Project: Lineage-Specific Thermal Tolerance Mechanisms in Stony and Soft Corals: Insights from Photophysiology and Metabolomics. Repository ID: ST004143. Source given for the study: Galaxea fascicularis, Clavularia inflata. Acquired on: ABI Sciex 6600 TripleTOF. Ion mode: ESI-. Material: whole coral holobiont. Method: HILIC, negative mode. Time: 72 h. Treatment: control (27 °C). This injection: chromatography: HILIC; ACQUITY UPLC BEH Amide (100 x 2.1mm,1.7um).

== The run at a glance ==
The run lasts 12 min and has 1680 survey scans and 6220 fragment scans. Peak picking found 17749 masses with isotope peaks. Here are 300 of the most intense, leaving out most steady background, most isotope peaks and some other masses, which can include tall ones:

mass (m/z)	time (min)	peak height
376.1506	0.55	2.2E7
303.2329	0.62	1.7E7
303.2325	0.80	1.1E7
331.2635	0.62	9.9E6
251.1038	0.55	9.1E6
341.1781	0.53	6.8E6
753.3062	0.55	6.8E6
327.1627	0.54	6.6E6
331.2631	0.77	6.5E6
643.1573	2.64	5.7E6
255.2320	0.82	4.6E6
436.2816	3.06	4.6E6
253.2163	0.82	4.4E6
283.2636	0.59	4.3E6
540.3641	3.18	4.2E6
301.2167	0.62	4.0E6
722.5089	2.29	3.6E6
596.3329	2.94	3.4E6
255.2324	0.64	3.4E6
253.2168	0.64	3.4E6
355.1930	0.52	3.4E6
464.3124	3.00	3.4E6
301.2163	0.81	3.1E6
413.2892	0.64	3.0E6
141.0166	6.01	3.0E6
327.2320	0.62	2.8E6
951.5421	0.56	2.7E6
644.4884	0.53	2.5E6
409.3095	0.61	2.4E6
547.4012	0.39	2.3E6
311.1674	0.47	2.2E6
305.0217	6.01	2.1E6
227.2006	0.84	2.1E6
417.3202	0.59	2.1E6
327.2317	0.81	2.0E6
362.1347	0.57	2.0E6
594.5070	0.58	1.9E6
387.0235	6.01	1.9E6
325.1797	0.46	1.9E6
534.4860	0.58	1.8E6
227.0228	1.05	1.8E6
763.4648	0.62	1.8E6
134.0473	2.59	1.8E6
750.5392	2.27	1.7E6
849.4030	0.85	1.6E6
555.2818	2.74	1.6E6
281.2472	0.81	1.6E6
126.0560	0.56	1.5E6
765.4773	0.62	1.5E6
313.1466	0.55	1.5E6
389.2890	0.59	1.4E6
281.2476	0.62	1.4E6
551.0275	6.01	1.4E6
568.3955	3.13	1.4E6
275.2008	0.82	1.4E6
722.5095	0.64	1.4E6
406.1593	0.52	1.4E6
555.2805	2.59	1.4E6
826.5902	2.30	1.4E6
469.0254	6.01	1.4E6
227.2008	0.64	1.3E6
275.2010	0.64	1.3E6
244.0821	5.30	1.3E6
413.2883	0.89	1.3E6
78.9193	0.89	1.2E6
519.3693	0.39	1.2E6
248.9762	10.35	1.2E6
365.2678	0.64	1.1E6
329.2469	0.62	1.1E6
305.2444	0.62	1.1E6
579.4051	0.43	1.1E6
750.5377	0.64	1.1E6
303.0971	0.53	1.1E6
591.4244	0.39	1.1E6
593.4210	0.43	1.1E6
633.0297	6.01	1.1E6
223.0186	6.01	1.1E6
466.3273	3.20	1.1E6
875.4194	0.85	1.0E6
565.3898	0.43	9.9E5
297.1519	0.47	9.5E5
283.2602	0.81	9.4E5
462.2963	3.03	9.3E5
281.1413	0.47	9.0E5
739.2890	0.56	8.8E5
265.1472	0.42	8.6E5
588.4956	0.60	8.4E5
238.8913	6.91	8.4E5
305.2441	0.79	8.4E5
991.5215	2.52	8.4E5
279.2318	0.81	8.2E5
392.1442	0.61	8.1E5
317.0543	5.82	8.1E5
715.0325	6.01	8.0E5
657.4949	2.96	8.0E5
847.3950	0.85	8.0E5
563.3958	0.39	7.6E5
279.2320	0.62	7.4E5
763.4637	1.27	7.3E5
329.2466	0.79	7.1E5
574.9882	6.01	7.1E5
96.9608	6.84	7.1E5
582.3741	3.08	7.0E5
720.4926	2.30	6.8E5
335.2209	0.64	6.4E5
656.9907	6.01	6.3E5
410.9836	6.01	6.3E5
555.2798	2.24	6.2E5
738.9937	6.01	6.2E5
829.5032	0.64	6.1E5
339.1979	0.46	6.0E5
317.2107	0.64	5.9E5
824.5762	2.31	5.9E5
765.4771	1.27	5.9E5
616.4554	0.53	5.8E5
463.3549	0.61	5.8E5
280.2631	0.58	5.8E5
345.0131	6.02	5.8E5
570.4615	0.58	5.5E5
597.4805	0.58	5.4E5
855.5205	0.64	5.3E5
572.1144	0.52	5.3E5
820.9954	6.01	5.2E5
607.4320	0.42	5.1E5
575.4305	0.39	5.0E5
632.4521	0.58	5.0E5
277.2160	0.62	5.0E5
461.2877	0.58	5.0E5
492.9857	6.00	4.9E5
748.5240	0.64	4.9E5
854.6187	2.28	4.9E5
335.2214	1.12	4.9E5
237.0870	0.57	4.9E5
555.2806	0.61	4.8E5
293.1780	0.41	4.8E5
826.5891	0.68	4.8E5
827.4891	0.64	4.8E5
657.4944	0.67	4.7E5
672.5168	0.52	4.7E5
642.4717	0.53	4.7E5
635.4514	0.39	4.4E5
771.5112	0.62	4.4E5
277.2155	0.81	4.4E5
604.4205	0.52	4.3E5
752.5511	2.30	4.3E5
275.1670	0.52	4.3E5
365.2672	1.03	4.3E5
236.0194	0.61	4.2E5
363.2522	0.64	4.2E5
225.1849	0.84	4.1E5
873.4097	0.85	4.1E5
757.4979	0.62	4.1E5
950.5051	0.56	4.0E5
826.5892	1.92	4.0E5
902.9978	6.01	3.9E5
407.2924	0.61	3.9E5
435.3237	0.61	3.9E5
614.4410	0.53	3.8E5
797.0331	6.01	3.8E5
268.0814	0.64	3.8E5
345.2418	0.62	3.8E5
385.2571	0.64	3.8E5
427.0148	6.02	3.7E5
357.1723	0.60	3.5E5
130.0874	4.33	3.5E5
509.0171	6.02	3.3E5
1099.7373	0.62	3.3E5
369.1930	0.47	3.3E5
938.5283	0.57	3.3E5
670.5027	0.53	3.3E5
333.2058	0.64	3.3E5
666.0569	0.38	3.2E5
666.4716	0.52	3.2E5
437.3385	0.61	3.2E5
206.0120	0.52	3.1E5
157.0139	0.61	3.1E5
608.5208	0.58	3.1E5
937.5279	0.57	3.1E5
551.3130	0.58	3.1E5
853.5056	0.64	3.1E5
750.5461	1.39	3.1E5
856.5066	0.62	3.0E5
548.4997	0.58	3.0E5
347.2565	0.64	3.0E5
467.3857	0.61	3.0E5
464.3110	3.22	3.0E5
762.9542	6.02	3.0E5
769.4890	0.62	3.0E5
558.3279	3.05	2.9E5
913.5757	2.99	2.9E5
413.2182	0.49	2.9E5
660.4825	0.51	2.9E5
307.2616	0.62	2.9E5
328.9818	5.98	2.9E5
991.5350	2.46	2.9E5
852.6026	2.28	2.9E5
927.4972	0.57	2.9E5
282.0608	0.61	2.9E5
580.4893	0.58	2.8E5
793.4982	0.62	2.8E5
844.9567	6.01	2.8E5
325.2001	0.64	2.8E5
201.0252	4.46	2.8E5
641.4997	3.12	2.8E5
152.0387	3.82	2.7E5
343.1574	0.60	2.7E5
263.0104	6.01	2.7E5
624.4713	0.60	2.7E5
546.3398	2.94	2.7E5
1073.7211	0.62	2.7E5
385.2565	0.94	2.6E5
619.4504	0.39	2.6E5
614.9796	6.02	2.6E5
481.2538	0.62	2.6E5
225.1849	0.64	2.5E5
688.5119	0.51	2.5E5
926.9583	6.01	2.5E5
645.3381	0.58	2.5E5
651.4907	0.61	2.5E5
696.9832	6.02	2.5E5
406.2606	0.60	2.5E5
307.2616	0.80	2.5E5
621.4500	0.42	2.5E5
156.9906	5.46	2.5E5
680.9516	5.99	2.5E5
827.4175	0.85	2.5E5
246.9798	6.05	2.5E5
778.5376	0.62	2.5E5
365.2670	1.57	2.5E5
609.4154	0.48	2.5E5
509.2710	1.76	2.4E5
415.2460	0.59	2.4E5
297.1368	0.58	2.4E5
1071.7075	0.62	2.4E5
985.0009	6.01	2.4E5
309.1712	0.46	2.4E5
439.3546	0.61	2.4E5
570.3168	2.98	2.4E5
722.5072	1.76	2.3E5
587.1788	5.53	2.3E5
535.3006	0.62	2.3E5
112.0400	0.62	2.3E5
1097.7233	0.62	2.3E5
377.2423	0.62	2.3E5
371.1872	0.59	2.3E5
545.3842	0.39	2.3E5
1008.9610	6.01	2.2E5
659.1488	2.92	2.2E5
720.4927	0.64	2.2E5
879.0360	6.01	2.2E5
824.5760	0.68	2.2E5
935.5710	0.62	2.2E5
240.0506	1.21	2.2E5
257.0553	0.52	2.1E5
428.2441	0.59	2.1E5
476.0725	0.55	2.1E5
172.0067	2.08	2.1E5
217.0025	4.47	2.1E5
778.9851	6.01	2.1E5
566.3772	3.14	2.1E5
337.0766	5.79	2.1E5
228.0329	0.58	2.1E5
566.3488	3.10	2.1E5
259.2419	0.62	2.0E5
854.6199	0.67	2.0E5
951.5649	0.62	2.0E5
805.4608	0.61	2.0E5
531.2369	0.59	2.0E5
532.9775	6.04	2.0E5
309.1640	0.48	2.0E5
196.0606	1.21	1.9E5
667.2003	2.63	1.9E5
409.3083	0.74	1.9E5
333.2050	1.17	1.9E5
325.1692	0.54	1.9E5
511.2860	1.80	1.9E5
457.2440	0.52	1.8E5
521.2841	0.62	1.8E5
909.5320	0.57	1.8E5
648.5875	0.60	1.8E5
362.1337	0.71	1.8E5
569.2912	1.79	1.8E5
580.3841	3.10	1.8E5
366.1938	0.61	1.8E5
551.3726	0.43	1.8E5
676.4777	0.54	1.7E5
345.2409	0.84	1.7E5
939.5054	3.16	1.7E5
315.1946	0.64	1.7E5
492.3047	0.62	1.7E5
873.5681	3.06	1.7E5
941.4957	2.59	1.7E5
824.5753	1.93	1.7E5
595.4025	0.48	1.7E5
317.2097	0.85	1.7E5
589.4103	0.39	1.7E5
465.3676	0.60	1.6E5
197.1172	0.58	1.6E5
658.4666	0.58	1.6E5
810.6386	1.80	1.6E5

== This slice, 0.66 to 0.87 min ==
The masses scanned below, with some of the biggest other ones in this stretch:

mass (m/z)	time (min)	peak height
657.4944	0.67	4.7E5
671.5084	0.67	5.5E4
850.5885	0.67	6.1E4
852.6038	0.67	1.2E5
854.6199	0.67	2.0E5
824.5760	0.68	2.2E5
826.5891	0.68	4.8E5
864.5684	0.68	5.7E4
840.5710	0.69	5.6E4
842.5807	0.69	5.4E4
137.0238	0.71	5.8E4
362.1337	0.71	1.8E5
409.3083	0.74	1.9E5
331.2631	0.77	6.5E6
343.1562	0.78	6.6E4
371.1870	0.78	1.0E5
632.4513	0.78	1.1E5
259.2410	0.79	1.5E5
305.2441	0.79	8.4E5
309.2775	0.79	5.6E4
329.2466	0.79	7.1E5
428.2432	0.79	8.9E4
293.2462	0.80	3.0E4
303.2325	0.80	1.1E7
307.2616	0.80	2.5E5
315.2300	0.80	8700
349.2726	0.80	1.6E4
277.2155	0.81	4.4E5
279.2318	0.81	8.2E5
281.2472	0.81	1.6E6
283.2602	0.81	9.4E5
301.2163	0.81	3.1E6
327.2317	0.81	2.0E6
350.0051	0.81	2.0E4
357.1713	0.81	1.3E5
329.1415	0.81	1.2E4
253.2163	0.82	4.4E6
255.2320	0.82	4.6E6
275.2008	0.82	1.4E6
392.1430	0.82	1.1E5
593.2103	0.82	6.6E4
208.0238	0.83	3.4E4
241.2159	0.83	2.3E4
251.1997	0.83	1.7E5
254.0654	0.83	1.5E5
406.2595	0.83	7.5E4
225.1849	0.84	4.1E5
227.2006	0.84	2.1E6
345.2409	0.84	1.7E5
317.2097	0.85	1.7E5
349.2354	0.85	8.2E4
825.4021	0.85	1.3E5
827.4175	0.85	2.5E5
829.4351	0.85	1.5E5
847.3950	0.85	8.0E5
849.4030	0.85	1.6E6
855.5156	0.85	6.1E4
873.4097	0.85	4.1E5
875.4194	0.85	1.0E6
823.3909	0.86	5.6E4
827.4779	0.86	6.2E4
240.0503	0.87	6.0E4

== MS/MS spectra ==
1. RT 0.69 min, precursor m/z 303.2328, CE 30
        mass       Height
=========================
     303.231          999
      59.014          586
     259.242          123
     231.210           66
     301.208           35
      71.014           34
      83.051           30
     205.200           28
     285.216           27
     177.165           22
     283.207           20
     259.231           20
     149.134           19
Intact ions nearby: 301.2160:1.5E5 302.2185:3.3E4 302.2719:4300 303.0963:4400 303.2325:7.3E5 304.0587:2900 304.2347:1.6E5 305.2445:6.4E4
Ion formula C20H31O2-; adduct and structure open. Possibly formed in the source.
Peak assignments:
59.014 C2H3O2-
71.014 C3H3O2-
83.051 C5H7O-
231.210 C17H27- (loss of C3H4O2)
259.242 C19H31- (loss of CO2)
303.231 C20H31O2- (precursor)

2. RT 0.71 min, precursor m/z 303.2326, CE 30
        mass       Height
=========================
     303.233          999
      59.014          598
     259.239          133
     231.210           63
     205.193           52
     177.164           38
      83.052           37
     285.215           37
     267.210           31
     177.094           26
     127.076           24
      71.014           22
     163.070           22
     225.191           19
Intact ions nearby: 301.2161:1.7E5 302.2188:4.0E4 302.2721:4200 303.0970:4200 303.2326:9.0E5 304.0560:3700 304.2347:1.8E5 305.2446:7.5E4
Ion formula C20H31O2-; adduct and structure open. Possibly formed in the source.
Peak assignments:
59.014 C2H3O2-
83.052 C5H7O-
127.076 C7H11O2-
177.164 C13H21-
205.193 C15H25- (loss of C5H6O2)
231.210 C17H27- (loss of C3H4O2)
267.210 C20H27- (loss of 2 H2O)
303.233 C20H31O2- (precursor)

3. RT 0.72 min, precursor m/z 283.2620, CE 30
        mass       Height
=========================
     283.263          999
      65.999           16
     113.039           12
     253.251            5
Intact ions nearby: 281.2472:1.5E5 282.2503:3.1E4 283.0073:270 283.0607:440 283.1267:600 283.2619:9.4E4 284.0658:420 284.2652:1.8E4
Ion formula C18H35O2-; adduct and structure open. This scan alone may not settle the call.

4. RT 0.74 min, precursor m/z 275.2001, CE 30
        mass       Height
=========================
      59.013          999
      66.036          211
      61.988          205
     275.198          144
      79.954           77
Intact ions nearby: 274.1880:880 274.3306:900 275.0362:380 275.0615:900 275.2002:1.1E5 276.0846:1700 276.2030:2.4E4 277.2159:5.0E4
Ion formula C16H28NaO2-; adduct and structure open. Another ion of the same compound would help confirm this.
Peak assignments:
59.013 C2H3O2-
275.198 C16H28NaO2- (precursor)

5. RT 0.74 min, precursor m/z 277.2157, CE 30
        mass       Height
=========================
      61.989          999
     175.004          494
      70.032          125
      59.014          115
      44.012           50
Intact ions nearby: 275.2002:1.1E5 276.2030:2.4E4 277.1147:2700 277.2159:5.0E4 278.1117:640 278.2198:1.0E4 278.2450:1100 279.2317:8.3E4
Ion formula C16H30NaO2-; adduct and structure open. Another ion of the same compound would help confirm this.

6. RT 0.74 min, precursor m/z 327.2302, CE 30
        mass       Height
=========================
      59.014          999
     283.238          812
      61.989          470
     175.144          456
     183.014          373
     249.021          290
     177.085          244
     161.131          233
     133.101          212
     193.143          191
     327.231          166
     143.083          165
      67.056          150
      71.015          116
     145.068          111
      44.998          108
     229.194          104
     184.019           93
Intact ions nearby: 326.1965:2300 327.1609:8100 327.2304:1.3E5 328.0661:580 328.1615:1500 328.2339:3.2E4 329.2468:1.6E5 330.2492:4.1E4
Ion formula C22H31O2-; adduct and structure open.

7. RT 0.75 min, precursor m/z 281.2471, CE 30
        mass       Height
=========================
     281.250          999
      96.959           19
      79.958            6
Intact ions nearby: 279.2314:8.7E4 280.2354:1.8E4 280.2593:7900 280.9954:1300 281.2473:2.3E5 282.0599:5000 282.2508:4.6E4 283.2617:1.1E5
Ion formula C18H33O2-; adduct and structure open. This scan alone may not settle the call.

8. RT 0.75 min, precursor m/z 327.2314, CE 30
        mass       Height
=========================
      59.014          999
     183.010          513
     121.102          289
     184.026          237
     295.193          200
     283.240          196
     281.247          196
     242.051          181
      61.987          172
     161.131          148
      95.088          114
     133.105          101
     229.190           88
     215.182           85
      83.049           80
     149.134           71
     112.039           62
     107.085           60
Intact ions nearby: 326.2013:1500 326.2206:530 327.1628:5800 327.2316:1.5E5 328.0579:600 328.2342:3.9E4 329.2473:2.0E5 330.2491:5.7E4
Ion formula C22H31O2-; adduct and structure open.

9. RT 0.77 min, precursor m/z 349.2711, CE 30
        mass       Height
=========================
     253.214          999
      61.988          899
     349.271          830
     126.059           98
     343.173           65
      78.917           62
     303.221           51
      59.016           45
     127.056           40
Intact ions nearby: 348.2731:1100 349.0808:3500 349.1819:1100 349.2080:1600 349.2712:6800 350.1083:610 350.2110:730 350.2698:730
Ion formula probably C22H37O3-. This scan alone may not settle the call. Much of the strong signal is not assigned to this ion. The spectrum may be mixed.

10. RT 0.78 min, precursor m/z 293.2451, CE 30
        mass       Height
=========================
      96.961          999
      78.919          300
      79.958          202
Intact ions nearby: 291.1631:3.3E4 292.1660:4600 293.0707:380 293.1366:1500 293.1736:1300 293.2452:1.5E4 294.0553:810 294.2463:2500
Ion formula probably C19H33O2-. This scan alone may not settle the call.

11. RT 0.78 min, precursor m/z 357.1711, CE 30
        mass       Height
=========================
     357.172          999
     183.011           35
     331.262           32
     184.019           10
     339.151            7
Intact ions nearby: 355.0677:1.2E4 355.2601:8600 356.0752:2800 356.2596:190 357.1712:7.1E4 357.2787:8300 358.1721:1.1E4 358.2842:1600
Ion formula probably C21H25O5-. This scan alone may not settle the call.

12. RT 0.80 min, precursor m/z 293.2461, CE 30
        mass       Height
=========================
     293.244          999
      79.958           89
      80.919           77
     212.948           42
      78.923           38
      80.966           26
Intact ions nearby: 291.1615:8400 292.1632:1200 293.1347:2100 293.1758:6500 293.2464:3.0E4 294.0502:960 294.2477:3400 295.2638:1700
Ion formula probably C19H33O2-. This scan alone may not settle the call.

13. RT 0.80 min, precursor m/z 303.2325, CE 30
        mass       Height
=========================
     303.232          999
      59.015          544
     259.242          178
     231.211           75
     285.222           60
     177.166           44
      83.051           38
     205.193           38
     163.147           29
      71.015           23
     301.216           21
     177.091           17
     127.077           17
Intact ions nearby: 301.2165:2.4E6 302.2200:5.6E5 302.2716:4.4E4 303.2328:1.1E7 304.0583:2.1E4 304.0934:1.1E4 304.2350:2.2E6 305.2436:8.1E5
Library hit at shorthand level: FA 20:4 | C20H32O2 | [M-H]-. The chain is known only by its carbons and double bonds.
Peak assignments:
59.015 C2H3O2-
71.015 C3H3O2-
83.051 C5H7O-
177.091 C11H13O2-
177.166 C13H21-
205.193 C15H25- (loss of C5H6O2)
231.211 C17H27- (loss of C3H4O2)
259.242 C19H31- (loss of CO2)
285.222 C20H29O- (loss of H2O)
303.232 C20H31O2- (precursor)

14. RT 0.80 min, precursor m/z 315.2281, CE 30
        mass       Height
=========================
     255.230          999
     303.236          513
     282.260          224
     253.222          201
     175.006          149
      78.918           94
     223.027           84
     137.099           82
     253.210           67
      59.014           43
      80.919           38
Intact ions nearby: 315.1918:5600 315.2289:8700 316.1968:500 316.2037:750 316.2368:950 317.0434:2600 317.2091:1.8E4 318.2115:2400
Ion formula probably C19H32NaO2-. Another ion of the same compound would help confirm this. Much of the strong signal is not assigned to this ion.

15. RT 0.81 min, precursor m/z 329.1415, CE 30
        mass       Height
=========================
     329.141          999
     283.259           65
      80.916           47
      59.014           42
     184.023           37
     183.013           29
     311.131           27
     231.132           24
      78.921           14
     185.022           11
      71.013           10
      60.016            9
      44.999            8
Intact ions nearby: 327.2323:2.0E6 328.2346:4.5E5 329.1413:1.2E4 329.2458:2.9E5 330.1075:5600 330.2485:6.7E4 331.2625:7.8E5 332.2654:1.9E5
Mass differences fit H2O to 311.131. Small ions: 71.013 C3H3O2-, 59.014 C2H3O2-. No formula scored well. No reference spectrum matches. The spectrum may be mixed.

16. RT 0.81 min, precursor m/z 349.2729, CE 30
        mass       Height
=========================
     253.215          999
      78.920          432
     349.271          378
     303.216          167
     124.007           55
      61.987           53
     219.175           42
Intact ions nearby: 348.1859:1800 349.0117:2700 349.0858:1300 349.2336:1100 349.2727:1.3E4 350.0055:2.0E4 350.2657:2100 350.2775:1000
Ion formula probably C22H37O3-. This scan alone may not settle the call.
Peak assignments:
219.175 C15H23O-
253.215 C16H29O2- (loss of C6H8O)
349.271 C22H37O3- (precursor)

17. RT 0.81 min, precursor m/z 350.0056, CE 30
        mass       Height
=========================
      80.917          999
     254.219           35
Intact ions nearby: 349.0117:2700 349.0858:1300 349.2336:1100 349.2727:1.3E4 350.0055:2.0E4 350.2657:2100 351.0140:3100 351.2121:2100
Likely inorganic or metal-containing ion.

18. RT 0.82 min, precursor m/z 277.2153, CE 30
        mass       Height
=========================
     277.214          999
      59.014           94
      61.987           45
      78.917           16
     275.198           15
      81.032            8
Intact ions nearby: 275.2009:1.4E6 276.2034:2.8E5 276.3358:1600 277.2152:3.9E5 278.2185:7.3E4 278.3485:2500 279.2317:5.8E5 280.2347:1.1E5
Ion formula C16H30NaO2-; adduct and structure open. Another ion of the same compound would help confirm this.
Peak assignments:
59.014 C2H3O2-
81.032 C3H6NaO-
277.214 C16H30NaO2- (precursor)

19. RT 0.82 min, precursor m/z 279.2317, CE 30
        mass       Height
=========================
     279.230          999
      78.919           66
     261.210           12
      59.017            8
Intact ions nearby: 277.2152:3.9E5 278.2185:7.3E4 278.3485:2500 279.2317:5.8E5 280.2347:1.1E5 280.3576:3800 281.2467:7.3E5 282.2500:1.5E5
Ion formula probably C18H31O2-. This scan alone may not settle the call.

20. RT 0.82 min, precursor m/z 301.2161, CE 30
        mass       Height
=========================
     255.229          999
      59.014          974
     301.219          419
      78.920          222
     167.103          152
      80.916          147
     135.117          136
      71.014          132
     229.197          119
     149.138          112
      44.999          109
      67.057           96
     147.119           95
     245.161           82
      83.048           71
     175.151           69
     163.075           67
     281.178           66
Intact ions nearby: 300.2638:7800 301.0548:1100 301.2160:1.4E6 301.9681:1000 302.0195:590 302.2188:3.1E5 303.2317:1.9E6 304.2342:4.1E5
Ion formula probably C20H29O2-.

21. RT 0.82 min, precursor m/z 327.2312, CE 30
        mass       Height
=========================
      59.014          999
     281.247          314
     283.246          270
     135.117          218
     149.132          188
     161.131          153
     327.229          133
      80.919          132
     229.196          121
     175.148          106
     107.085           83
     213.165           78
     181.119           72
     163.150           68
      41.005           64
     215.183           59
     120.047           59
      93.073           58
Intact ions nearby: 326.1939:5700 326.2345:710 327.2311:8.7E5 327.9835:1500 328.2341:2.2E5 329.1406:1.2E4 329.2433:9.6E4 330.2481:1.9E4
Lipid FA 22:6 (C22H32O2, [M-H]-); chains and positions are not fixed.
Peak assignments:
41.005 C2HO-
59.014 C2H3O2-
107.085 C8H11-
135.117 C10H15-
149.132 C11H17-
163.150 C12H19-
175.148 C13H19-
213.165 C16H21-
215.183 C16H23-
229.196 C17H25- (loss of C5H6O2)
327.229 C22H31O2- (precursor)

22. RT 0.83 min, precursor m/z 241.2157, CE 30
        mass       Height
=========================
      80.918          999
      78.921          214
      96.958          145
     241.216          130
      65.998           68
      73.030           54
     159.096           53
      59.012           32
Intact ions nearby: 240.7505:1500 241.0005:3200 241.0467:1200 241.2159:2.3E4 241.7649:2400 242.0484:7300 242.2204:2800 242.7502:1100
Ion formula probably C15H29O2-. Much of the strong signal is not assigned to this ion.

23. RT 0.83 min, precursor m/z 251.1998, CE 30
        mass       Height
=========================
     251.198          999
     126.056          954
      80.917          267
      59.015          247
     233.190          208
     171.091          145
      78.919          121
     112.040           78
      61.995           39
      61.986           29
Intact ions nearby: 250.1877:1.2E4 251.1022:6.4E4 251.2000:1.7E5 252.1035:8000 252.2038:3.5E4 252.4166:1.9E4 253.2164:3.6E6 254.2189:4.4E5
Mass differences fit H2O to 233.190. Small ions: 59.015 C2H3O2-. No formula scored well. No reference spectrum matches.

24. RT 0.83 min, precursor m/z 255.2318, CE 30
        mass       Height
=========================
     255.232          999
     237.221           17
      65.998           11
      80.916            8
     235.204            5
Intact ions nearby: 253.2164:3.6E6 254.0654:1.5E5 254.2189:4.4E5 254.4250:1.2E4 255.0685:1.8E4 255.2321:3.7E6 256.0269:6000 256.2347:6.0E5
Ion C16H31O2-, likely [M-H]- of C16H32O2; structure open.

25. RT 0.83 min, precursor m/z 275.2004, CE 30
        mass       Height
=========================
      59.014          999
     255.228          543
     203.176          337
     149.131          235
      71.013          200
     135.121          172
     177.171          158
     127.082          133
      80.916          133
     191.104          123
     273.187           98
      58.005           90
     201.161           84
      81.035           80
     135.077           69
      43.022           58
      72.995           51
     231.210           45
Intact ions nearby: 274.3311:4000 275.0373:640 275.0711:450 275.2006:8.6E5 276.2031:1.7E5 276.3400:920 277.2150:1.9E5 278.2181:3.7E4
Small ions: 71.013 C3H3O2-, 59.014 C2H3O2-. No formula scored well. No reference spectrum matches.

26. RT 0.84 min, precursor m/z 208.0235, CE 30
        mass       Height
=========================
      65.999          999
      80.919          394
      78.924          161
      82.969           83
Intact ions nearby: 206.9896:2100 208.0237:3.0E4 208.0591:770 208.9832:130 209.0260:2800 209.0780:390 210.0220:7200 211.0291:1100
Ion formula probably C9H6NO5-.
Peak assignments:
65.999 C3NO-

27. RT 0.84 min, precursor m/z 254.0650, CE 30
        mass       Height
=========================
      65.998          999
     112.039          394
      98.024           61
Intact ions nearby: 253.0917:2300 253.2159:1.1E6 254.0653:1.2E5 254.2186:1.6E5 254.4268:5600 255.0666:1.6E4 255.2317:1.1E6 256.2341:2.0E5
Ion formula probably C9H11F3NO4-. Another ion of the same compound would help confirm this. The spectrum may be mixed.

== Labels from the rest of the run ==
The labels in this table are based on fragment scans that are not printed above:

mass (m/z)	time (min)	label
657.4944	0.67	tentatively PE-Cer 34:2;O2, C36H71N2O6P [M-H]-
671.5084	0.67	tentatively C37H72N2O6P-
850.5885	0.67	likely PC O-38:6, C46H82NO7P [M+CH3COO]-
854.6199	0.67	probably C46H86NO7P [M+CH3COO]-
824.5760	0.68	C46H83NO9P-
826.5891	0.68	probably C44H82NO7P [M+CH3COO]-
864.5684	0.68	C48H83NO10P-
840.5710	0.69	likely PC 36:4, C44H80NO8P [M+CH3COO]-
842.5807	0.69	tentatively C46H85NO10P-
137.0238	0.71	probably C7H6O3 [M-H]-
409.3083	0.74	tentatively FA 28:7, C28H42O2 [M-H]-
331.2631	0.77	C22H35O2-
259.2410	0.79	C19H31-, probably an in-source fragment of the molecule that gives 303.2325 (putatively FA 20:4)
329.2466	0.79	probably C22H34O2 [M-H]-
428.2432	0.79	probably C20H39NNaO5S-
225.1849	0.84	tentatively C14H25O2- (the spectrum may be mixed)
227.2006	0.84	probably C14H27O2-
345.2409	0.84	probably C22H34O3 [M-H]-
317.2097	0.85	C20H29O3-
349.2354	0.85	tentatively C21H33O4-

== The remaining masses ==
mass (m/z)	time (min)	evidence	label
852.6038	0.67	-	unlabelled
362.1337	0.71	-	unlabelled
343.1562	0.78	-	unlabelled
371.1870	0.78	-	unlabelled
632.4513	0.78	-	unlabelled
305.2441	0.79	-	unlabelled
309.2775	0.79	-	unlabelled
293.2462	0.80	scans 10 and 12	tentatively C19H33O2-
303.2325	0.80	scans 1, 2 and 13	putatively FA 20:4, C20H32O2 [M-H]-
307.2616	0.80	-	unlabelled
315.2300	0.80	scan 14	tentatively C19H32NaO2- (the spectrum may be mixed)
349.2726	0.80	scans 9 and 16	tentatively C22H37O3- (the spectrum may be mixed)
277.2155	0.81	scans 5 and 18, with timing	probably [M+Na-2H]- of the molecule that gives 255.2320 (C16H32O2)
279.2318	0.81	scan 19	tentatively C18H31O2-
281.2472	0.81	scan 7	probably C18H33O2-
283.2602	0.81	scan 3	probably C18H35O2-
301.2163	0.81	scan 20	tentatively C20H29O2-
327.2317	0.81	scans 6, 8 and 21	FA 22:6, C22H32O2 [M-H]-
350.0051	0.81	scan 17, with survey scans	probably an isotope peak of 348.0067
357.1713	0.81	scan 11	tentatively C21H25O5-
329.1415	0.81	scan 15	unlabelled
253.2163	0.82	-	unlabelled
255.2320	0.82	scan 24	probably C16H32O2 [M-H]-
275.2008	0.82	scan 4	probably C16H28NaO2-
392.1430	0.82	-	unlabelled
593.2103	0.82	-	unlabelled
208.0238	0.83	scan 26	tentatively C9H6NO5-
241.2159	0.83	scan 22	tentatively C15H29O2- (the spectrum may be mixed)
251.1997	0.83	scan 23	unlabelled
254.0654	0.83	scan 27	tentatively C9H11F3NO4- (the spectrum may be mixed)
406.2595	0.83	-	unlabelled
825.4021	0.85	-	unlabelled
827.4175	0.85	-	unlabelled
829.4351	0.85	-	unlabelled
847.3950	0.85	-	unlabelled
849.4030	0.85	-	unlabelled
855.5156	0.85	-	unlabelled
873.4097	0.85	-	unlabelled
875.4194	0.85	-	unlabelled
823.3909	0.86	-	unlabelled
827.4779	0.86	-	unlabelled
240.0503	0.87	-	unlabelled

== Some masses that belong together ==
- At 0.80 min, 2 masses probably come from one molecule, putatively FA 20:4 (C20H32O2): 303.2325 [M-H]- and 259.2410 fragment.
- At 0.82 min, 2 masses probably come from one molecule, C16H32O2: 255.2320 [M-H]- and 277.2155 [M+Na-2H]-.